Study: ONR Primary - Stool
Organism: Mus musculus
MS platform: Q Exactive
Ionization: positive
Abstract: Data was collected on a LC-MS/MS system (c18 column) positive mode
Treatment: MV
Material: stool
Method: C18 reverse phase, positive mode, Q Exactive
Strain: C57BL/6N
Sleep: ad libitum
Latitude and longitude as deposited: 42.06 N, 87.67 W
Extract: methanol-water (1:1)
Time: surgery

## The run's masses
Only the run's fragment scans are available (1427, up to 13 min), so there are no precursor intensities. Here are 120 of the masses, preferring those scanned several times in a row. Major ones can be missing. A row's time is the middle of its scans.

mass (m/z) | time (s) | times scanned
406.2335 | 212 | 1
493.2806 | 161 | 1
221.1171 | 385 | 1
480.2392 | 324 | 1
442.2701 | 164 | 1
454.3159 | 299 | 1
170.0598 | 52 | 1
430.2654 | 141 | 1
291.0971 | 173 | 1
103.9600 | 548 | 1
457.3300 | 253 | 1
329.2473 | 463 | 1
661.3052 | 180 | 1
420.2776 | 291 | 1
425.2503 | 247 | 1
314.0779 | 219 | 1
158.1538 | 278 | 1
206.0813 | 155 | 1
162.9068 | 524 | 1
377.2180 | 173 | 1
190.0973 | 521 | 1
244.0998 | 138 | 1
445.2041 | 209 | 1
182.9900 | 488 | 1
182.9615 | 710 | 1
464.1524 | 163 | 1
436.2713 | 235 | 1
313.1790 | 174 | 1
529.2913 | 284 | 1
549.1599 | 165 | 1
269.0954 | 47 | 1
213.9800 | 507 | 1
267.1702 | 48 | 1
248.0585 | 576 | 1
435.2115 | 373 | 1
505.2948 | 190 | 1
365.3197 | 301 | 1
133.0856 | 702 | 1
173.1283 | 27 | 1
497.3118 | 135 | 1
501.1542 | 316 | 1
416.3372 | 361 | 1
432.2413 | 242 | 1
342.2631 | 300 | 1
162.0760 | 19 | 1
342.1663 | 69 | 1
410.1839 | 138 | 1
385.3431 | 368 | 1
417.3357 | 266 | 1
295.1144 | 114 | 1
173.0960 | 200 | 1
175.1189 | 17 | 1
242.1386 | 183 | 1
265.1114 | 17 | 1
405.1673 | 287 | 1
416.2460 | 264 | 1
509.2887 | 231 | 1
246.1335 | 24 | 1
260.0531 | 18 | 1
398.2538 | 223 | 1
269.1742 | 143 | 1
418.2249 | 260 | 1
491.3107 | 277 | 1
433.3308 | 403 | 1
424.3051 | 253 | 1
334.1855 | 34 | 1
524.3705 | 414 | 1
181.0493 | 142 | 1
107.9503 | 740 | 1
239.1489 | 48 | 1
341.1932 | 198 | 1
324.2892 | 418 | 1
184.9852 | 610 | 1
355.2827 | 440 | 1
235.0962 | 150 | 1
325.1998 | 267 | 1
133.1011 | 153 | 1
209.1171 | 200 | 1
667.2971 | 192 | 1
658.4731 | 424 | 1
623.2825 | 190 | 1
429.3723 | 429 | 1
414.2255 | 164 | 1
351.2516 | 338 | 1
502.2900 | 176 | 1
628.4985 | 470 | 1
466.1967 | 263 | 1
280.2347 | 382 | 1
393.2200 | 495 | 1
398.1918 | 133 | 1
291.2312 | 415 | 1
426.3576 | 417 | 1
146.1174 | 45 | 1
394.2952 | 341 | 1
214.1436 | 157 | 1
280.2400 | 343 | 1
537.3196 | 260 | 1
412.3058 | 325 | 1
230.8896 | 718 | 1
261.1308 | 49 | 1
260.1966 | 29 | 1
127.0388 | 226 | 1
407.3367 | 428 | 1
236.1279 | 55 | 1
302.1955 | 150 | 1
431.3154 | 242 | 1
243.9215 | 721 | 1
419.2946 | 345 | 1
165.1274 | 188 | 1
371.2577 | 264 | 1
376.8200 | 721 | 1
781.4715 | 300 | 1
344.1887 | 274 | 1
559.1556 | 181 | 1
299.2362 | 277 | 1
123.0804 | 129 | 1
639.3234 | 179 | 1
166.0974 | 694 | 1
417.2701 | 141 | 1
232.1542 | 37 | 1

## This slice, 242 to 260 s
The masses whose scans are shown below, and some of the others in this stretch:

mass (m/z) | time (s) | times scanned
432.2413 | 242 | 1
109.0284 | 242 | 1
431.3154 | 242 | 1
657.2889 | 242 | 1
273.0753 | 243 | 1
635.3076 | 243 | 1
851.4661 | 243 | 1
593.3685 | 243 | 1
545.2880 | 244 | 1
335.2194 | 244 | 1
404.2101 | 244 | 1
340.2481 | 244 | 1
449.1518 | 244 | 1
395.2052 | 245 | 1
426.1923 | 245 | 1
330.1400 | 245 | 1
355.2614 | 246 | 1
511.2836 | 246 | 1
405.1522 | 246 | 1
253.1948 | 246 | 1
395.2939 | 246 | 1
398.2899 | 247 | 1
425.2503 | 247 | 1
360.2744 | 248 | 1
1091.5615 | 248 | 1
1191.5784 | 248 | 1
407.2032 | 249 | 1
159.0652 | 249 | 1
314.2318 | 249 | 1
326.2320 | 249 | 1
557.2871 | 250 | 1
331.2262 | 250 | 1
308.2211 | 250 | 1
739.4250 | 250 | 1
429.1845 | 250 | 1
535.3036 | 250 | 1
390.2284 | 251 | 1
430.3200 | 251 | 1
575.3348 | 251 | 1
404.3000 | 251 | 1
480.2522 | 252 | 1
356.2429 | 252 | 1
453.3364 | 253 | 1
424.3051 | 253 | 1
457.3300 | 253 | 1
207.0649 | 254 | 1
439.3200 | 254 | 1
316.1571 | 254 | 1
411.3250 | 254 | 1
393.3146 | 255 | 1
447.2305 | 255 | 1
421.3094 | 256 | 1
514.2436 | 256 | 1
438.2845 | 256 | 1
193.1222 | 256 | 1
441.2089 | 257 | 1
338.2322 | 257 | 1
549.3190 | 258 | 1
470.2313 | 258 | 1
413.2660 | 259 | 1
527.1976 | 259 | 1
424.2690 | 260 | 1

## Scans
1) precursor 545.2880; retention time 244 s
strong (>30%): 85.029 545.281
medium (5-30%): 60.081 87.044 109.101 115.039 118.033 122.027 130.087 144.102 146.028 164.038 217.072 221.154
Small ions: 144.102 C7H14NO2+, 130.087 C6H12NO2+, 115.039 C5H7O3+, 109.101 C8H13+, 87.044 C4H7O2+, 85.029 C4H5O2+, 60.081 C3H10N+. Formula: undetermined. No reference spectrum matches.

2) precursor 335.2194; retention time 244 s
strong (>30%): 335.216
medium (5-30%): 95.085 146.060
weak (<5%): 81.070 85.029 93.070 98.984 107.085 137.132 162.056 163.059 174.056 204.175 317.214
Small ions: 137.132 C10H17+, 107.085 C8H11+, 95.085 C7H11+, 93.070 C7H9+, 85.029 C4H5O2+, 81.070 C6H9+. Formula: undetermined. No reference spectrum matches.

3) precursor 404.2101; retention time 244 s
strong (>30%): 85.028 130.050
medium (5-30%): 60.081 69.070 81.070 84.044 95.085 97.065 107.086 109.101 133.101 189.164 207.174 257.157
Ranked ion formulas (unconfirmed): C19H34NO6S+ 0.69. Assuming C19H34NO6S+: fragment formulas: 257.157 C14H25O2S+, 207.174 C14H23O+, 189.164 C14H21+, 133.101 C10H13+, 130.050 C5H8NO3+, 109.101 C8H13+, 107.086 C8H11+, 97.065 C6H9O+, 95.085 C7H11+, 85.028 C4H5O2+, 84.044 C4H6NO+, 81.070 C6H9+, 69.070 C5H9+, 60.081 C3H10N+. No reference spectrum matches.

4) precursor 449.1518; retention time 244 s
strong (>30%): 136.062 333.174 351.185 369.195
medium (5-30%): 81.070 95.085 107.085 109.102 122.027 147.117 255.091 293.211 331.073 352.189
Losses from the precursor: SO3 to 369.195. Small ions: 147.117 C11H15+, 136.062 C5H6N5+, 109.102 C8H13+, 107.085 C8H11+, 95.085 C7H11+, 81.070 C6H9+. Formula: undetermined. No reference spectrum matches.

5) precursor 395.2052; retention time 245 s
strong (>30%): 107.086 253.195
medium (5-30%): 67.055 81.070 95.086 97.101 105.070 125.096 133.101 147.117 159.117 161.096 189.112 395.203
Best ion formula, uncertain: C21H31O7+. This scan alone may not settle the call. Confidence 0.70.
Peak formulas, by exact mass:
395.203 precursor
253.195 C19H25+ (C2H6O7 lost)
189.112 C9H17O4+
161.096 C11H13O+
159.117 C12H15+
147.117 C11H15+
133.101 C10H13+
125.096 C8H13O+
107.086 C8H11+
105.070 C8H9+
97.101 C7H13+
95.086 C7H11+
81.070 C6H9+
67.055 C5H7+

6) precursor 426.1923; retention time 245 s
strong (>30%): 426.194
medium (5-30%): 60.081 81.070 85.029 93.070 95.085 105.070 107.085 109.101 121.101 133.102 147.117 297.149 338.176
Losses from the precursor: C5H7NO3 to 297.149. Ranked ion formulas (unconfirmed): C24H28NO6+ 0.70. The first would be C24H27NO6 as [M+H]+. Assuming C24H28NO6+: assigned product ions: 338.176 C21H24NO3+, 297.149 C19H21O3+, 147.117 C11H15+, 133.102 C10H13+, 121.101 C9H13+, 109.101 C8H13+, 107.085 C8H11+, 105.070 C8H9+, 95.085 C7H11+, 93.070 C7H9+, 85.029 C4H5O2+, 81.070 C6H9+, 60.081 C3H10N+. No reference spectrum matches.

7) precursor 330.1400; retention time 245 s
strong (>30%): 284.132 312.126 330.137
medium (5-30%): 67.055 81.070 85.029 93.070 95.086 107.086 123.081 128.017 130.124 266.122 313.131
Small ions: 123.081 C8H11O+, 107.086 C8H11+, 95.086 C7H11+, 93.070 C7H9+, 85.029 C4H5O2+, 81.070 C6H9+, 67.055 C5H7+. Formula: undetermined. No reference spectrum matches.

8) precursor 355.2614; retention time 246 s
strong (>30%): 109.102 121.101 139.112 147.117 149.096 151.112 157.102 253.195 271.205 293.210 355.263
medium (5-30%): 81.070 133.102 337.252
Best ion formula, uncertain: C24H35O2+. This scan alone may not settle the call. Confidence 0.75.
Peak formulas, by exact mass:
355.263 precursor
337.252 C24H33O+ (H2O lost)
271.205 C19H27O+ (C5H8O lost)
253.195 C19H25+ (C5H10O2 lost)
157.102 C12H13+ (C12H22O2 lost)
151.112 C10H15O+
149.096 C10H13O+
147.117 C11H15+
139.112 C9H15O+
133.102 C10H13+
121.101 C9H13+
109.102 C8H13+
81.070 C6H9+
Possible structures for C24H38O4 [M+H-2H2O]+ (probability):
Apocholic acid, CC(CCC(=O)O)C1CCC2=C3CCC4CC(O)CCC4(C)C3CC(O)C21C: 0.24
CC(CCC(=O)O)C1CCC2C3C(O)CC4CCC=CC4(C)C3CC(O)C12C: 0.08
none of these: 0.68

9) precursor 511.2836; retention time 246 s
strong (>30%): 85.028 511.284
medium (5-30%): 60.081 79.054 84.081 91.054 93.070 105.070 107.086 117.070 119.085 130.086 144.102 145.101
Small ions: 145.101 C11H13+, 144.102 C7H14NO2+, 130.086 C6H12NO2+, 119.085 C9H11+, 117.070 C9H9+, 107.086 C8H11+, 105.070 C8H9+, 93.070 C7H9+, 91.054 C7H7+, 85.028 C4H5O2+, 84.081 C5H10N+, 79.054 C6H7+, 60.081 C3H10N+. Ranked ion formulas (unconfirmed): C26H43N2O6S+ 0.37. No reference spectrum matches.

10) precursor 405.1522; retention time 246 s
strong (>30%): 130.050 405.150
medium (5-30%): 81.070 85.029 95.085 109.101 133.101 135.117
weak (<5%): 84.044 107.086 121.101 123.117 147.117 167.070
Best ion formula, uncertain: C19H26NaO8+. This scan alone may not settle the call. Confidence 0.69.
Peak formulas, by exact mass:
405.150 precursor
167.070 C9H11O3+
147.117 C11H15+
135.117 C10H15+
133.101 C10H13+
123.117 C9H15+
121.101 C9H13+
109.101 C8H13+
107.086 C8H11+
95.085 C7H11+
85.029 C4H5O2+
81.070 C6H9+

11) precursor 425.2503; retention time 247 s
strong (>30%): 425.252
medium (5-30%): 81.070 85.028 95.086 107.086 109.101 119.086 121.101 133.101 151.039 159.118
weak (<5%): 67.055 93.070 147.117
Small ions: 147.117 C11H15+, 133.101 C10H13+, 121.101 C9H13+, 119.086 C9H11+, 109.101 C8H13+, 107.086 C8H11+, 95.086 C7H11+, 93.070 C7H9+, 85.028 C4H5O2+, 81.070 C6H9+, 67.055 C5H7+. Ranked ion formulas (unconfirmed): C21H38NaO7+ 0.16. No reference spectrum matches.

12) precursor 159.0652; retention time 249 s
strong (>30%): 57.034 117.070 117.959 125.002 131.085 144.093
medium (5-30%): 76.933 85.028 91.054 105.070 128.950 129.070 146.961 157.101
Best ion formula, uncertain: C7H11O4+. This scan alone may not settle the call.

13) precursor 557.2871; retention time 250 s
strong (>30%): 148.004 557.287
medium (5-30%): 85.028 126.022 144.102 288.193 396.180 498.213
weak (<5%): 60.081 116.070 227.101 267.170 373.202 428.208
C25H46N2NaO8S+; most likely C25H46N2O8S as [M+Na]+. No structure assigned. Another ion of the same compound would help confirm this. Confidence 0.77.
Peak formulas, by exact mass:
557.287 precursor
498.213 C22H37NNaO8S+ (C3H9N lost)
396.180 C18H31NNaO5S+ (C7H15NO3 lost)
288.193 C16H27NNaO2+
144.102 C7H14NO2+
126.022 C2H8NO3S+
85.028 C4H5O2+

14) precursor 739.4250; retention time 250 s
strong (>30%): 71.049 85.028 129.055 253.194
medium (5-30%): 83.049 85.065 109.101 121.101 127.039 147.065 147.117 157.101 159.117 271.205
Tentatively CC1OC(OC2C(OC3CCC4(C)C(=CCC5C4CCC4(C)C5CC5OC6(CCC(CO)CO6)C(C)C54)C3)OC(CO)C(O)C2O)C(O)C(O)C1O or a related isomer (C39H62O13, [M+H]+). Confidence 0.52.
Peak formulas, by exact mass:
271.205 C19H27O+
253.194 C19H25+
159.117 C12H15+
157.101 C12H13+
147.117 C11H15+
147.065 C6H11O4+
129.055 C6H9O3+
127.039 C6H7O3+
121.101 C9H13+
109.101 C8H13+
85.065 C5H9O+
85.028 C4H5O2+
83.049 C5H7O+
71.049 C4H7O+

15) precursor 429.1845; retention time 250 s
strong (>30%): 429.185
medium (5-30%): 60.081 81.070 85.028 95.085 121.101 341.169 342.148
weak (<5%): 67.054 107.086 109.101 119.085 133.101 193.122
C18H34N2NaO4S2+; most likely C18H34N2O4S2 as [M+Na]+. No structure assigned. Another ion of the same compound would help confirm this. Confidence 0.81.
Peak formulas, by exact mass:
429.185 precursor
341.169 C15H30N2NaOS2+ (C3H4O3 lost)
193.122 C12H17O2+
133.101 C10H13+
121.101 C9H13+
119.085 C9H11+
109.101 C8H13+
107.086 C8H11+
95.085 C7H11+
85.028 C4H5O2+
81.070 C6H9+
67.054 C5H7+
60.081 C3H10N+

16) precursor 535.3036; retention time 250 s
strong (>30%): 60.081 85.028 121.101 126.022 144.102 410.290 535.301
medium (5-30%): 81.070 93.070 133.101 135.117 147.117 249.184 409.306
Elutes with scan 13, and the two masses fit one molecule, C25H46N2O8S, as [M+Na]+ there and [M+H]+ here. From this scan alone: Small ions: 147.117 C11H15+, 144.102 C7H14NO2+, 135.117 C10H15+, 133.101 C10H13+, 121.101 C9H13+, 93.070 C7H9+, 85.028 C4H5O2+, 81.070 C6H9+, 60.081 C3H10N+. Ranked ion formulas (unconfirmed): C25H47N2O8S+ 0.24. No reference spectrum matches.

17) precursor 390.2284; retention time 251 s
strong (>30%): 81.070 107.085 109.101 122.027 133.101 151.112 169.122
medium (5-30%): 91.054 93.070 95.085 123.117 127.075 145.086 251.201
Small ions: 151.112 C10H15O+, 133.101 C10H13+, 127.075 C7H11O2+, 123.117 C9H15+, 109.101 C8H13+, 107.085 C8H11+, 95.085 C7H11+, 93.070 C7H9+, 91.054 C7H7+, 81.070 C6H9+. Formula: undetermined. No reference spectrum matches.

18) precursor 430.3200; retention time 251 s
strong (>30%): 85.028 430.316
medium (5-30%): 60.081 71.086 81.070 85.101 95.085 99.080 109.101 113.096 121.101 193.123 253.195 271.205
Small ions: 121.101 C9H13+, 113.096 C7H13O+, 109.101 C8H13+, 99.080 C6H11O+, 95.085 C7H11+, 85.101 C6H13+, 85.028 C4H5O2+, 81.070 C6H9+, 71.086 C5H11+, 60.081 C3H10N+. Formula: undetermined. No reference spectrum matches.

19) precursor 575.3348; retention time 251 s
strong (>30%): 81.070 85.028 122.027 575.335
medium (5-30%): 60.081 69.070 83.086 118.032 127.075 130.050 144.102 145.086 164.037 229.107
Small ions: 145.086 C7H13O3+, 144.102 C7H14NO2+, 130.050 C5H8NO3+, 127.075 C7H11O2+, 85.028 C4H5O2+, 83.086 C6H11+, 81.070 C6H9+, 69.070 C5H9+, 60.081 C3H10N+. Formula: undetermined. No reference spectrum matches.

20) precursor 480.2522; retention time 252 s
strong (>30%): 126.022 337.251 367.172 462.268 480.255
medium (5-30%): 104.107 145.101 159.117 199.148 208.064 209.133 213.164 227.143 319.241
Small ions: 159.117 C12H15+, 145.101 C11H13+, 104.107 C5H14NO+. Formula: undetermined. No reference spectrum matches.

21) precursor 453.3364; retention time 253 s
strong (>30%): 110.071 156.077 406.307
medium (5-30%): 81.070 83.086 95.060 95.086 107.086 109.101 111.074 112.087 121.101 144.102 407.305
Best ion formula, uncertain: C30H45O3+. Another ion of the same compound would help confirm this.

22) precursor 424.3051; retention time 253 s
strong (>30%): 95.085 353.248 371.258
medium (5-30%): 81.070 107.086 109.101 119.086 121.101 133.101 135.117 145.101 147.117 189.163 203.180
Composition C24H42NO5+; not identified further. This scan alone may not settle the call. Confidence 0.98.
Peak formulas, by exact mass:
371.258 C24H35O3+ (2 H2O + NH3 lost)
353.248 C24H33O2+
203.180 C15H23+
189.163 C14H21+
147.117 C11H15+
145.101 C11H13+
135.117 C10H15+
133.101 C10H13+
121.101 C9H13+
119.086 C9H11+
109.101 C8H13+
107.086 C8H11+
95.085 C7H11+
81.070 C6H9+

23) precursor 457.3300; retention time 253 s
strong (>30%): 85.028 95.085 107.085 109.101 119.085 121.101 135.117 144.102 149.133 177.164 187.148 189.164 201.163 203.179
C29H45O4+; most likely C29H44O4 as [M+H]+. No structure assigned. Confidence 0.84.
Peak formulas, by exact mass:
203.179 C15H23+
201.163 C15H21+
189.164 C14H21+
187.148 C14H19+
177.164 C13H21+
149.133 C11H17+
135.117 C10H15+
121.101 C9H13+
119.085 C9H11+
109.101 C8H13+
107.085 C8H11+
95.085 C7H11+
85.028 C4H5O2+

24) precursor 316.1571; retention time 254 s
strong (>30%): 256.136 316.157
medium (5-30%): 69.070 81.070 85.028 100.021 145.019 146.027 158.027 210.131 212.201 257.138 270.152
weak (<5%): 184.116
Best ion formula, uncertain: C15H26NO4S+. This scan alone may not settle the call. Confidence 0.75.
Peak formulas, by exact mass:
316.157 precursor
270.152 C14H24NO2S+ (CH2O2 lost)
256.136 C13H22NO2S+ (C2H4O2 lost)
212.201 C13H26NO+ (C2O3S lost)
210.131 C12H20NS+ (C3H6O4 lost)
184.116 C10H18NS+ (C5H8O4 lost)
158.027 C6H8NO2S+ (C9H18O2 lost)
146.027 C5H8NO2S+ (C10H18O2 lost)
100.021 C4H6NS+
85.028 C4H5O2+
81.070 C6H9+
69.070 C5H9+

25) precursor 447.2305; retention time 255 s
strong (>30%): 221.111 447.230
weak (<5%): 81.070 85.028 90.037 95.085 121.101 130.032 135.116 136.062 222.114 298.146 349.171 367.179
Ranked ion formulas (unconfirmed): C24H35N2O4S+ 0.83. The first would be C24H34N2O4S as [M+H]+. Assuming C24H35N2O4S+: assigned ions: 221.111 C12H17N2S+, 130.032 C5H8NOS+, 90.037 C3H8NS+. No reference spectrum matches.

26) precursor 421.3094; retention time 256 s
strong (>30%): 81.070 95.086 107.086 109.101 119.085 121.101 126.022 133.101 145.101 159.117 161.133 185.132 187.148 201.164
Appears at about the same time as scan 23, and the two masses fit one molecule, C29H44O4, as [M+H]+ there and [M+H-2H2O]+ here. From this scan alone: Small ions: 161.133 C12H17+, 159.117 C12H15+, 145.101 C11H13+, 133.101 C10H13+, 121.101 C9H13+, 119.085 C9H11+, 109.101 C8H13+, 107.086 C8H11+, 95.086 C7H11+, 81.070 C6H9+. Formula: undetermined. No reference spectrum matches.

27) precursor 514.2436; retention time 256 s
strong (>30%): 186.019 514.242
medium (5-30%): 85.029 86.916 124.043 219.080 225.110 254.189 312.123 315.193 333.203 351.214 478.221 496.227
Best ion formula, uncertain: C23H41NNaO8S+. Confidence 0.74.
Peak formulas, by exact mass:
514.242 precursor
351.214 C18H32NaO5+ (C5H9NO3S lost)
333.203 C18H30NaO4+ (C5H11NO4S lost)
315.193 C18H28NaO3+ (C5H13NO5S lost)
312.123 C13H23NNaO4S+
225.110 C10H18NaO4+
219.080 C16H11O+
124.043 C3H10NO2S+
85.029 C4H5O2+

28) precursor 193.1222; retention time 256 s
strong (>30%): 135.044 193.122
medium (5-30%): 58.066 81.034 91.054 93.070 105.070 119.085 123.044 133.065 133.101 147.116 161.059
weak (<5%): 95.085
C12H17O2+; most likely C12H16O2 as [M+H]+. No structure assigned. Confidence 0.90.
Peak formulas, by exact mass:
193.122 precursor
147.116 C11H15+ (CH2O2 lost)
135.044 C8H7O2+ (C4H10 lost)
133.101 C10H13+ (C2H4O2 lost)
133.065 C9H9O+ (C3H8O lost)
123.044 C7H7O2+ (C5H10 lost)
119.085 C9H11+ (C3H6O2 lost)
105.070 C8H9+ (C4H8O2 lost)
95.085 C7H11+ (C5H6O2 lost)
93.070 C7H9+ (C5H8O2 lost)
91.054 C7H7+ (C5H10O2 lost)
81.034 C5H5O+ (C7H12O lost)

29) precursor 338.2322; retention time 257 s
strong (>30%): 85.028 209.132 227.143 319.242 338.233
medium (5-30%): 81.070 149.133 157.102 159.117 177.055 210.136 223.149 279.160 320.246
[M+H]+ of CAR 12:3, C19H31NO4 (rule-based lipid annotation). The chain is known only by its carbons and double bonds.
Peak formulas, by exact mass:
338.233 precursor
279.160 C16H23O4+ (C3H9N lost)
227.143 C16H19O+
223.149 C17H19+
209.132 C16H17+
177.055 C10H9O3+
159.117 C12H15+ (C7H17NO4 lost)
157.102 C12H13+
149.133 C11H17+ (C8H15NO4 lost)
85.028 C4H5O2+
81.070 C6H9+

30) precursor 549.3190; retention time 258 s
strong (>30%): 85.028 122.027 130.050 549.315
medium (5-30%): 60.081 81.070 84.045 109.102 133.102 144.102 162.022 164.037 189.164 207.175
Small ions: 144.102 C7H14NO2+, 133.102 C10H13+, 130.050 C5H8NO3+, 109.102 C8H13+, 85.028 C4H5O2+, 84.045 C4H6NO+, 81.070 C6H9+, 60.081 C3H10N+. Ranked ion formulas (unconfirmed): C26H49N2O8S+ 0.45. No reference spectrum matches.

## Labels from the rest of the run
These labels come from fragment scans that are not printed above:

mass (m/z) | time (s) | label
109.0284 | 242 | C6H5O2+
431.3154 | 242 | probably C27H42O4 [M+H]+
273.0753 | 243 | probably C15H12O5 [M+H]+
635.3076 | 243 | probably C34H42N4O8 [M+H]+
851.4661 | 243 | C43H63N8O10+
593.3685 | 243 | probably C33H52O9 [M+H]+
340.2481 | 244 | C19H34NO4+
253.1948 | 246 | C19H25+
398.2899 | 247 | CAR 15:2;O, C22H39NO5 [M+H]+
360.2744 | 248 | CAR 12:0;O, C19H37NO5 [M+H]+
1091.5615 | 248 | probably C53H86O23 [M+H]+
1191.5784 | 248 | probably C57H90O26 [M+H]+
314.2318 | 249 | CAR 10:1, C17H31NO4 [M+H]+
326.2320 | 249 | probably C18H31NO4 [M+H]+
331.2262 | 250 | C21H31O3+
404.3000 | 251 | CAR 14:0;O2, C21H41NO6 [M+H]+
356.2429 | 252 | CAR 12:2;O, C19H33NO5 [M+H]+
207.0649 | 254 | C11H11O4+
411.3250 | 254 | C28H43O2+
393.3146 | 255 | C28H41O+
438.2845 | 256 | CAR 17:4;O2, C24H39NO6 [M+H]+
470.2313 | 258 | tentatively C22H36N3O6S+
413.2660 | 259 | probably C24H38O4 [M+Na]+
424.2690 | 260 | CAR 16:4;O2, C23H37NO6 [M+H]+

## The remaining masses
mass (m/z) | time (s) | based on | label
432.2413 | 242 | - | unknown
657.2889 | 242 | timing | probably [M+Na]+ of the molecule that gives 635.3076 (C34H42N4O8)
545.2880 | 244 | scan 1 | unknown
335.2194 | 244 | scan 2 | unknown
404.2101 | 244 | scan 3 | unknown
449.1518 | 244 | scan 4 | unknown
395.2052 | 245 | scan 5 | tentatively C21H31O7+
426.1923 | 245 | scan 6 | unknown
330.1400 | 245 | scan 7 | unknown
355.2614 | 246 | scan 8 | tentatively C24H35O2+
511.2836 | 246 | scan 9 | unknown
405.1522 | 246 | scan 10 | tentatively C19H26NaO8+
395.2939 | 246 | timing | probably [M+H-2H2O]+ of the molecule that gives 431.3154 (C27H42O4)
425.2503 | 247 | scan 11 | unknown
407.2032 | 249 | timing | probably [M+H]+ of the molecule that gives 429.1845 (C18H34N2O4S2)
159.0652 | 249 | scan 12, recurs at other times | tentatively C7H11O4+ (perhaps background, or a peak's tail)
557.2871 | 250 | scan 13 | probably C25H46N2O8S [M+Na]+
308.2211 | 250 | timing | probably [M+H-H2O]+ of the molecule that gives 326.2320 (C18H31NO4)
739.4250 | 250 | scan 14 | tentatively CC1OC(OC2C(OC3CCC4(C)C(=CCC5C4CCC4(C)C5CC5OC6(CCC(CO)CO6)C(C)C54)C3)OC(CO)C(O)C2O)C(O)C(O)C1O or an isomer, C39H62O13 [M+H]+
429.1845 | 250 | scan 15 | probably C18H34N2O4S2 [M+Na]+
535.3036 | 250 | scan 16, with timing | probably [M+H]+ of the molecule that gives 557.2871 (C25H46N2O8S)
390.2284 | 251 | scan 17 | unknown
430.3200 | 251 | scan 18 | unknown
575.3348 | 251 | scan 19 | unknown
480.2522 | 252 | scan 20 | unknown
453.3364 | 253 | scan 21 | tentatively C30H45O3+
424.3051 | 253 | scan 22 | probably C24H42NO5+
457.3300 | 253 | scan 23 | probably C29H44O4 [M+H]+
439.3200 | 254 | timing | probably [M+H-H2O]+ of the molecule that gives 457.3300 (C29H44O4)
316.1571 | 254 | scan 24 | tentatively C15H26NO4S+
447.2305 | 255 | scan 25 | unknown
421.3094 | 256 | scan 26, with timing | probably [M+H-2H2O]+ of the molecule that gives 457.3300 (C29H44O4)
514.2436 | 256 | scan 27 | tentatively C23H41NNaO8S+
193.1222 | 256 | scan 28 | probably C12H16O2 [M+H]+
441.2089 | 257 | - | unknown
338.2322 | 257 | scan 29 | CAR 12:3, C19H31NO4 [M+H]+
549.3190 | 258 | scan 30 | unknown
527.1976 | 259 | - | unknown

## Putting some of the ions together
- At 242 s, 2 masses probably come from one molecule, C27H42O4: 431.3154 [M+H]+ and 395.2939 [M+H-2H2O]+.
- At 243 s, 2 masses probably come from one molecule, C34H42N4O8: 635.3076 [M+H]+ and 657.2889 [M+Na]+.
- At 249 s, 2 masses probably come from one molecule, C18H31NO4: 326.2320 [M+H]+ and 308.2211 [M+H-H2O]+.
- At 250 s, 2 masses probably come from one molecule, C25H46N2O8S: 557.2871 [M+Na]+ and 535.3036 [M+H]+.
- At 250 s, 2 masses probably come from one molecule, C18H34N2O4S2: 429.1845 [M+Na]+ and 407.2032 [M+H]+.
- At 253 s, 3 masses probably come from one molecule, C29H44O4: 457.3300 [M+H]+, 439.3200 [M+H-H2O]+ and 421.3094 [M+H-2H2O]+.